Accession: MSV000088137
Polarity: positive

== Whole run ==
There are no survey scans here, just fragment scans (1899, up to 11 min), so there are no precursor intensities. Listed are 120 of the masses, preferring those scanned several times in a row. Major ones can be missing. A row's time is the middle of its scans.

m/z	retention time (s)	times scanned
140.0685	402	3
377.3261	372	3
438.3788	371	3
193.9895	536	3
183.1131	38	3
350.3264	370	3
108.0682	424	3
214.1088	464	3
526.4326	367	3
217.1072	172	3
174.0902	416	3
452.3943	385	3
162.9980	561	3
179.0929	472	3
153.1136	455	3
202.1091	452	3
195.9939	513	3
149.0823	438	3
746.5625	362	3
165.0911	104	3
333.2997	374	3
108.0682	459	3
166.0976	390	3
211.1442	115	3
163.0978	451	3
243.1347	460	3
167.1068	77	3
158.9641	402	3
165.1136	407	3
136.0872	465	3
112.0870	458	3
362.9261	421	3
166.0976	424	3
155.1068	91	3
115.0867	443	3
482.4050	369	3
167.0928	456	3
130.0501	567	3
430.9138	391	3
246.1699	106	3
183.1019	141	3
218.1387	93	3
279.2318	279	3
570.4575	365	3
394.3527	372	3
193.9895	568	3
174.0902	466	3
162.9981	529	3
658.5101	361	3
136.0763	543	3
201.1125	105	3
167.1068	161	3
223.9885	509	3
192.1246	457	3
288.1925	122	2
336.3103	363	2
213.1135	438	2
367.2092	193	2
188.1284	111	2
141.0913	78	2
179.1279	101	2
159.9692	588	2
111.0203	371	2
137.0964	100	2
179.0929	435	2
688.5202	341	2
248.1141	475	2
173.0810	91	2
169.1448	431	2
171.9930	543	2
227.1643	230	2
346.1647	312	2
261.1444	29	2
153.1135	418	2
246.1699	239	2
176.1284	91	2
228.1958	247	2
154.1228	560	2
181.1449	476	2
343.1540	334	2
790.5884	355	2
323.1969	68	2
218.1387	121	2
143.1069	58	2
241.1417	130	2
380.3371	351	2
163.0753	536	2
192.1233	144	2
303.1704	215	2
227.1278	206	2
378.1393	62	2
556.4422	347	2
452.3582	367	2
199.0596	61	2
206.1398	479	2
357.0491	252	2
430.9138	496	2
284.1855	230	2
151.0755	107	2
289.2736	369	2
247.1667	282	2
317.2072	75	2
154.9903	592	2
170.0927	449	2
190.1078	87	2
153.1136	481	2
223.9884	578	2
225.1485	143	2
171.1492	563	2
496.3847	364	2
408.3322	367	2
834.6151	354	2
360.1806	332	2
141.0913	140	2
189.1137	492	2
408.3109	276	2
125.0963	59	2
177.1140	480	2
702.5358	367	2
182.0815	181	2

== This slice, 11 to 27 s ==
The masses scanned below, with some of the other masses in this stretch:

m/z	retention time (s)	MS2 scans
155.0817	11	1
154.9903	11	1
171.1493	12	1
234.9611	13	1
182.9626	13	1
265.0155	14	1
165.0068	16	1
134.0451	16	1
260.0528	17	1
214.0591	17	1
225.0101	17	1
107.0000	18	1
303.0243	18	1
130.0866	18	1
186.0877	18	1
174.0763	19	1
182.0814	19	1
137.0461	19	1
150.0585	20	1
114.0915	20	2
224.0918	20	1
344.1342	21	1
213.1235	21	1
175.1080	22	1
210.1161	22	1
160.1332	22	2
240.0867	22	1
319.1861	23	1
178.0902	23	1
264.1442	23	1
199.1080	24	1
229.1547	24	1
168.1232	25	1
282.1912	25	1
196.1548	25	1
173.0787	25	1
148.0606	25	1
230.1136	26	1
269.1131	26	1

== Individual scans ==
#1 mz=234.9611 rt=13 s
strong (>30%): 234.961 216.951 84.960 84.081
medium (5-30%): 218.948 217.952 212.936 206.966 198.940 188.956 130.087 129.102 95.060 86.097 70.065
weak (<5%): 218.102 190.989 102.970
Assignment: Neutral losses: H2O to 216.951. No formula scored well. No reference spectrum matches.

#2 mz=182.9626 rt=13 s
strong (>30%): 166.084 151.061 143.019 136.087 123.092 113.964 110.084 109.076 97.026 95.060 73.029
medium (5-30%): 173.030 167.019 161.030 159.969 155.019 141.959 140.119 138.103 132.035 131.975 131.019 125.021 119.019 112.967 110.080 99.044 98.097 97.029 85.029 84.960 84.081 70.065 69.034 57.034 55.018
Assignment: Likely inorganic or metal-containing ion. This scan alone may not settle the call. (p = 0.71)

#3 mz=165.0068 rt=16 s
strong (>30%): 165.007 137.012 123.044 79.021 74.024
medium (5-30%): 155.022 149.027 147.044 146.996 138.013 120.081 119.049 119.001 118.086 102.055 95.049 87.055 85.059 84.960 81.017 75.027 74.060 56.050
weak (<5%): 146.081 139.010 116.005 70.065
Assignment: Neutral losses: CO to 137.012. Low-mass fragments fit 74.024 C2H4NO2+, 56.050 C3H6N+. No formula scored well. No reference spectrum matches.

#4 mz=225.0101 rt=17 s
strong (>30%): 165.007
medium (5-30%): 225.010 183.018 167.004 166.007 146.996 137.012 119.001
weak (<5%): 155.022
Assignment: Ion formula probably C7H10KN2O2S+. (p = 0.85).
Fragment ions:
- m/z 119.001 C4H4KN2+
- m/z 137.012 C4H6KN2O+ (loss of C3H4OS)
- m/z 146.996 C5H4KN2O+ (loss of C2H6OS)
- m/z 165.007 C5H6KN2O2+ (loss of C2H4S)
- m/z 167.004 C5H8KN2S+ (loss of C2H2O2)
- m/z 225.010 precursor

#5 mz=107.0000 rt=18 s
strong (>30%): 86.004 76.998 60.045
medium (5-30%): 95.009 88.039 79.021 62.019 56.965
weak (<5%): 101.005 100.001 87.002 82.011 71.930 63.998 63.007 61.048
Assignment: No formula scored well. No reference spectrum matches.

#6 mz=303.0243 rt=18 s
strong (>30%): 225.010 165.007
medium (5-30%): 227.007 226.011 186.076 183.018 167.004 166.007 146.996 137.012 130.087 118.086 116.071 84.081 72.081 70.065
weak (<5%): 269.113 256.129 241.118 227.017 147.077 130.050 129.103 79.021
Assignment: Low-mass fragments fit 84.081 C5H10N+, 72.081 C4H10N+, 70.065 C4H8N+. Often a marker: 84.081 (lysine or pipecolate immonium); isomers are possible. No formula scored well. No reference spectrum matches.

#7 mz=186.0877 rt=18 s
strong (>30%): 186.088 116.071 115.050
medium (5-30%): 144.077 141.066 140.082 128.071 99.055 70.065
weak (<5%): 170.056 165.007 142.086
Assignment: Ion formula probably C7H12N3O3+. (p = 0.81).
Chance of each structure for C7H11N3O3 [M+H]+:
- N=C(N)C(=O)N1CCCC1C(=O)O (in silico) (0.11)
- something else (0.89)
Fragment ions:
- m/z 70.065 C4H8N+
- m/z 99.055 C4H7N2O+ (loss of C3H5NO2)
- m/z 115.050 C4H7N2O2+ (loss of C3H5NO)
- m/z 116.071 C5H10NO2+ (loss of C2H2N2O)
- m/z 128.071 C6H10NO2+ (loss of CH2N2O)
- m/z 140.082 C6H10N3O+ (loss of CH2O2)
- m/z 141.066 C6H9N2O2+ (loss of CH3NO)
- m/z 144.077 C5H10N3O2+ (loss of C2H2O)
- m/z 170.056 C6H8N3O3+ (loss of CH4)
- m/z 186.088 precursor

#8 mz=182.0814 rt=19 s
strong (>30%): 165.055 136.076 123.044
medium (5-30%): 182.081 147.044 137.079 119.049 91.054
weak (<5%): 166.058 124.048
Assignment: Putatively Tyrosine (C9H11NO3, [M+H]+): NC(Cc1ccc(O)cc1)C(=O)O. Compound class: Organic acids and derivatives / Carboxylic acids and derivatives.
Fragment ions:
- m/z 91.054 C7H7+ (loss of C2H5NO3)
- m/z 119.049 C8H7O+ (loss of CH5NO2)
- m/z 123.044 C7H7O2+ (loss of C2H5NO)
- m/z 136.076 C8H10NO+ (loss of CH2O2)
- m/z 147.044 C9H7O2+ (loss of H2O + NH3)
- m/z 165.055 C9H9O3+ (loss of NH3)
- m/z 182.081 precursor

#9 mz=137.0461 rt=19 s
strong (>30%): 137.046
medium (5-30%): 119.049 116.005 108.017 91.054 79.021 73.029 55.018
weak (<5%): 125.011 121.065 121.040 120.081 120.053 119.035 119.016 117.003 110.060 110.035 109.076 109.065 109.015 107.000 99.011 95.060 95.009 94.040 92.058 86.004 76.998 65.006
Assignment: Likely formula C5H4N4O ([M+H]+, ion C5H5N4O+).

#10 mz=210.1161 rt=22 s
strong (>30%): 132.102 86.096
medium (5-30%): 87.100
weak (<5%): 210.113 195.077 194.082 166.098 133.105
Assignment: Ranked ion formulas (unconfirmed): C8H20NO3S+, score 0.67. The first would be C8H19NO3S as [M+H]+. Assuming C8H20NO3S+: peaks explained: 132.102 C6H14NO2+, 86.096 C5H12N+. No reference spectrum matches.

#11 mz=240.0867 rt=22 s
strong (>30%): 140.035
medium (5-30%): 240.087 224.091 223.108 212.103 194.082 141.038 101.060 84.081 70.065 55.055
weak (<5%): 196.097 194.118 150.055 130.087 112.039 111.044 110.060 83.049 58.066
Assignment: Likely formula C11H13NO5 ([M+H]+, ion C11H14NO5+). (p = 0.95). Likely class: Pyridines and derivatives.
Fragment ions:
- m/z 55.055 C4H7+
- m/z 70.065 C4H8N+
- m/z 83.049 C5H7O+
- m/z 84.081 C5H10N+
- m/z 101.060 C5H9O2+
- m/z 111.044 C6H7O2+
- m/z 112.039 C5H6NO2+
- m/z 140.035 C6H6NO3+
- m/z 150.055 C8H8NO2+ (loss of C3H6O3)
- m/z 194.082 C10H12NO3+ (loss of CH2O2)
- m/z 240.087 precursor

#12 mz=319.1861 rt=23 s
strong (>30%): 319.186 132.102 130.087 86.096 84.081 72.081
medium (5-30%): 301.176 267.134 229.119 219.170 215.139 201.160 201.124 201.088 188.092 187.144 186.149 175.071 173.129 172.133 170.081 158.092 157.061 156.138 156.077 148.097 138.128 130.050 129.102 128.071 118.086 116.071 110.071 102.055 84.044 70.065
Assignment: Ion formula probably C14H27N2O6+. (p = 0.58).
Fragment ions:
- m/z 70.065 C4H8N+
- m/z 72.081 C4H10N+
- m/z 84.044 C4H6NO+
- m/z 84.081 C5H10N+
- m/z 86.096 C5H12N+
- m/z 102.055 C4H8NO2+
- m/z 116.071 C5H10NO2+
- m/z 118.086 C5H12NO2+
- m/z 128.071 C6H10NO2+
- m/z 129.102 C6H13N2O+
- m/z 130.050 C5H8NO3+
- m/z 130.087 C6H12NO2+
- m/z 132.102 C6H14NO2+
- m/z 138.128 C9H16N+
- m/z 148.097 C6H14NO3+
- m/z 156.138 C9H18NO+
- m/z 157.061 C6H9N2O3+
- m/z 170.081 C8H12NO3+
- m/z 172.133 C9H18NO2+
- m/z 173.129 C8H17N2O2+
- m/z 175.071 C6H11N2O4+
- m/z 186.149 C10H20NO2+
- m/z 187.144 C9H19N2O2+
- m/z 188.092 C8H14NO4+
- m/z 201.088 C8H13N2O4+
- m/z 201.124 C9H17N2O3+
- m/z 201.160 C10H21N2O2+
- m/z 215.139 C10H19N2O3+
- m/z 219.170 C10H23N2O3+
- m/z 229.119 C10H17N2O4+ (loss of C4H10O2)
- m/z 267.134 C13H19N2O4+
- m/z 301.176 C14H25N2O5+ (loss of H2O)
- m/z 319.186 precursor

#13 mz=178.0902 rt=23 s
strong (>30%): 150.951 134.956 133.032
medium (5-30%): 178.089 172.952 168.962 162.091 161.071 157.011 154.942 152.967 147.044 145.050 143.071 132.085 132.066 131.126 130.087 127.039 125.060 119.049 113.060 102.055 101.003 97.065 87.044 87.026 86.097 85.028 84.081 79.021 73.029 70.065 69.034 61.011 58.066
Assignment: Likely formula C7H15NO2S ([M+H]+, ion C7H16NO2S+). (p = 0.81). Likely class: Carboxylic acids and derivatives. This scan alone may not settle the call.
Fragment ions:
- m/z 58.066 C3H8N+
- m/z 61.011 C2H5S+
- m/z 69.034 C4H5O+
- m/z 70.065 C4H8N+
- m/z 73.029 C3H5O2+
- m/z 79.021 C2H7OS+ (loss of C5H9NO)
- m/z 84.081 C5H10N+ (loss of C2H6O2S)
- m/z 85.028 C4H5O2+
- m/z 86.097 C5H12N+ (loss of C2H4O2S)
- m/z 87.026 C4H7S+ (loss of C3H9NO2)
- m/z 87.044 C4H7O2+ (loss of C3H9NS)
- m/z 97.065 C6H9O+
- m/z 102.055 C4H8NO2+ (loss of C3H8S)
- m/z 113.060 C6H9O2+
- m/z 130.087 C6H12NO2+ (loss of CH4S)
- m/z 132.085 C6H14NS+ (loss of CH2O2)
- m/z 133.032 C5H9O2S+ (loss of C2H7N)
- m/z 178.089 precursor

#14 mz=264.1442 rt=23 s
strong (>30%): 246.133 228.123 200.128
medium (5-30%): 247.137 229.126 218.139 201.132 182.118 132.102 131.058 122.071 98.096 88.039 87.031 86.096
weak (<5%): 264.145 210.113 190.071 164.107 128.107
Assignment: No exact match. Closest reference: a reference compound, CC(C)CC(NC(C=O)C(O)C(O)C(O)CO)C(=O)O ([M+H]+ 294.1547), shifted by -30.0106 (-CH2O). That gives C11H21NO6 ([M+H]+). The link is tentative.
Fragment ions:
- m/z 86.096 C5H12N+
- m/z 88.039 C3H6NO2+
- m/z 98.096 C6H12N+
- m/z 128.107 C7H14NO+
- m/z 132.102 C6H14NO2+
- m/z 164.107 C10H14NO+
- m/z 182.118 C10H16NO2+
- m/z 190.071 C7H12NO5+ (loss of C4H10O)
- m/z 200.128 C10H18NO3+ (loss of CH2O2 + H2O)
- m/z 210.113 C11H16NO3+ (loss of 3 H2O)
- m/z 218.139 C10H20NO4+ (loss of CH2O2)
- m/z 228.123 C11H18NO4+ (loss of 2 H2O)
- m/z 246.133 C11H20NO5+ (loss of H2O)
- m/z 264.145 precursor

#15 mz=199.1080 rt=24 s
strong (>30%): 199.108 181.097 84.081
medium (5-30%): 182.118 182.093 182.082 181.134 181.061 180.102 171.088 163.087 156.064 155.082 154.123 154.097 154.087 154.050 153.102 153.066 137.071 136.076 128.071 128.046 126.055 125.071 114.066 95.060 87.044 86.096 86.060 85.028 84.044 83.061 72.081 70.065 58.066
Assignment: Comes out with scan 8, and together they fit one molecule, C9H11NO3, as [M+H]+ there and [M+NH4]+ here. That would make the ion C9H15N2O3+.
Fragment ions:
- m/z 58.066 C3H8N+
- m/z 70.065 C4H8N+
- m/z 72.081 C4H10N+
- m/z 83.061 C4H7N2+
- m/z 84.044 C4H6NO+
- m/z 84.081 C5H10N+
- m/z 85.028 C4H5O2+
- m/z 86.060 C4H8NO+
- m/z 86.096 C5H12N+
- m/z 87.044 C4H7O2+
- m/z 95.060 C5H7N2+
- m/z 125.071 C6H9N2O+ (loss of C3H6O2)
- m/z 126.055 C6H8NO2+ (loss of C3H7NO)
- m/z 128.071 C6H10NO2+ (loss of C3H5NO)
- m/z 136.076 C8H10NO+ (loss of CH5NO2)
- m/z 137.071 C7H9N2O+ (loss of C2H6O2)
- m/z 153.066 C7H9N2O2+ (loss of C2H6O)
- m/z 153.102 C8H13N2O+ (loss of CH2O2)
- m/z 154.050 C7H8NO3+ (loss of C2H7N)
- m/z 154.087 C8H12NO2+ (loss of CH3NO)
- m/z 155.082 C7H11N2O2+ (loss of C2H4O)
- m/z 163.087 C9H11N2O+ (loss of 2 H2O)
- m/z 181.097 C9H13N2O2+ (loss of H2O)
- m/z 182.082 C9H12NO3+ (loss of NH3)
- m/z 199.108 precursor

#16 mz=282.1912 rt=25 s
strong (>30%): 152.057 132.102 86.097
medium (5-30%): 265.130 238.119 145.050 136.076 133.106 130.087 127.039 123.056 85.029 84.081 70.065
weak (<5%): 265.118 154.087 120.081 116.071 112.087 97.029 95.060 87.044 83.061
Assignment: Likely formula C12H27NO6 ([M+H]+, ion C12H28NO6+). This scan alone may not settle the call. (p = 0.78).
Chance of each structure for C12H27NO6 [M+H]+:
- OCCOCCOCCOCCN(CCO)CCO (0.13)
- OCCOCCNCCOCCOCCOCCO (0.05)
- something else (0.82)
Fragment ions:
- m/z 70.065 C4H8N+
- m/z 84.081 C5H10N+
- m/z 85.029 C4H5O2+
- m/z 86.097 C5H12N+
- m/z 97.029 C5H5O2+
- m/z 127.039 C6H7O3+
- m/z 130.087 C6H12NO2+
- m/z 132.102 C6H14NO2+
- m/z 136.076 C8H10NO+
- m/z 145.050 C6H9O4+

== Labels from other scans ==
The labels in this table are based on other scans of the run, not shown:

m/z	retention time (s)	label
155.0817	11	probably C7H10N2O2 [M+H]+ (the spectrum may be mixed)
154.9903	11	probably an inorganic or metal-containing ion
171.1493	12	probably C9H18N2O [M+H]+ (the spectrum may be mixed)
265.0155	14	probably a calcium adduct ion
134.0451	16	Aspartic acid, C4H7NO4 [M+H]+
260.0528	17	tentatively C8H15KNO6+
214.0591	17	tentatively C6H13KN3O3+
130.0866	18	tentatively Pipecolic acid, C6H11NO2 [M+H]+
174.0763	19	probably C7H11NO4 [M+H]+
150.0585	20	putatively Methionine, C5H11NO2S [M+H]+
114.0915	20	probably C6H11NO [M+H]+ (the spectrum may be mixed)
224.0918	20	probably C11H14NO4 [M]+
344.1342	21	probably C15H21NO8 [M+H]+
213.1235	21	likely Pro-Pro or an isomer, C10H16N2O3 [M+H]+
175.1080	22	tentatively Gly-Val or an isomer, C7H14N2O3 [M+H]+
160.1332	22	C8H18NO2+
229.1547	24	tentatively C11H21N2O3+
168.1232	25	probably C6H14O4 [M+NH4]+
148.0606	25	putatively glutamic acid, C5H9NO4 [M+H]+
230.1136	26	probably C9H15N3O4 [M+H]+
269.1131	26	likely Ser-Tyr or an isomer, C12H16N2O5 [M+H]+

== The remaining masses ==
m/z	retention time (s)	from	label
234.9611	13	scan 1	unknown
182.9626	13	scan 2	probably an inorganic or metal-containing ion
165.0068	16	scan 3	unknown
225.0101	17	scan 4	tentatively C7H10KN2O2S+
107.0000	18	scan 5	unknown
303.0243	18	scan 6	unknown
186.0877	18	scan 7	tentatively C7H12N3O3+
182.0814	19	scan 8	putatively Tyrosine, C9H11NO3 [M+H]+
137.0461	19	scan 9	probably C5H4N4O [M+H]+
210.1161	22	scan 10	unknown
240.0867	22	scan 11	probably C11H13NO5 [M+H]+
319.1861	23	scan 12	tentatively C14H27N2O6+
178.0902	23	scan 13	probably C7H15NO2S [M+H]+
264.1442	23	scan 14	probably C11H21NO6 [M+H]+
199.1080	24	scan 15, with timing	probably [M+NH4]+ of the molecule that gives 182.0814 (putatively Tyrosine)
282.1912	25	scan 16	probably C12H27NO6 [M+H]+
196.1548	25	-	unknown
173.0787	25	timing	probably [M+Na]+ of the molecule that gives 168.1232 (C6H14O4)

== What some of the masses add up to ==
- At 19 s, 2 masses probably come from one molecule, putatively Tyrosine (C9H11NO3): 182.0814 [M+H]+ and 199.1080 [M+NH4]+.
- At 25 s, 2 masses probably come from one molecule, C6H14O4: 168.1232 [M+NH4]+ and 173.0787 [M+Na]+.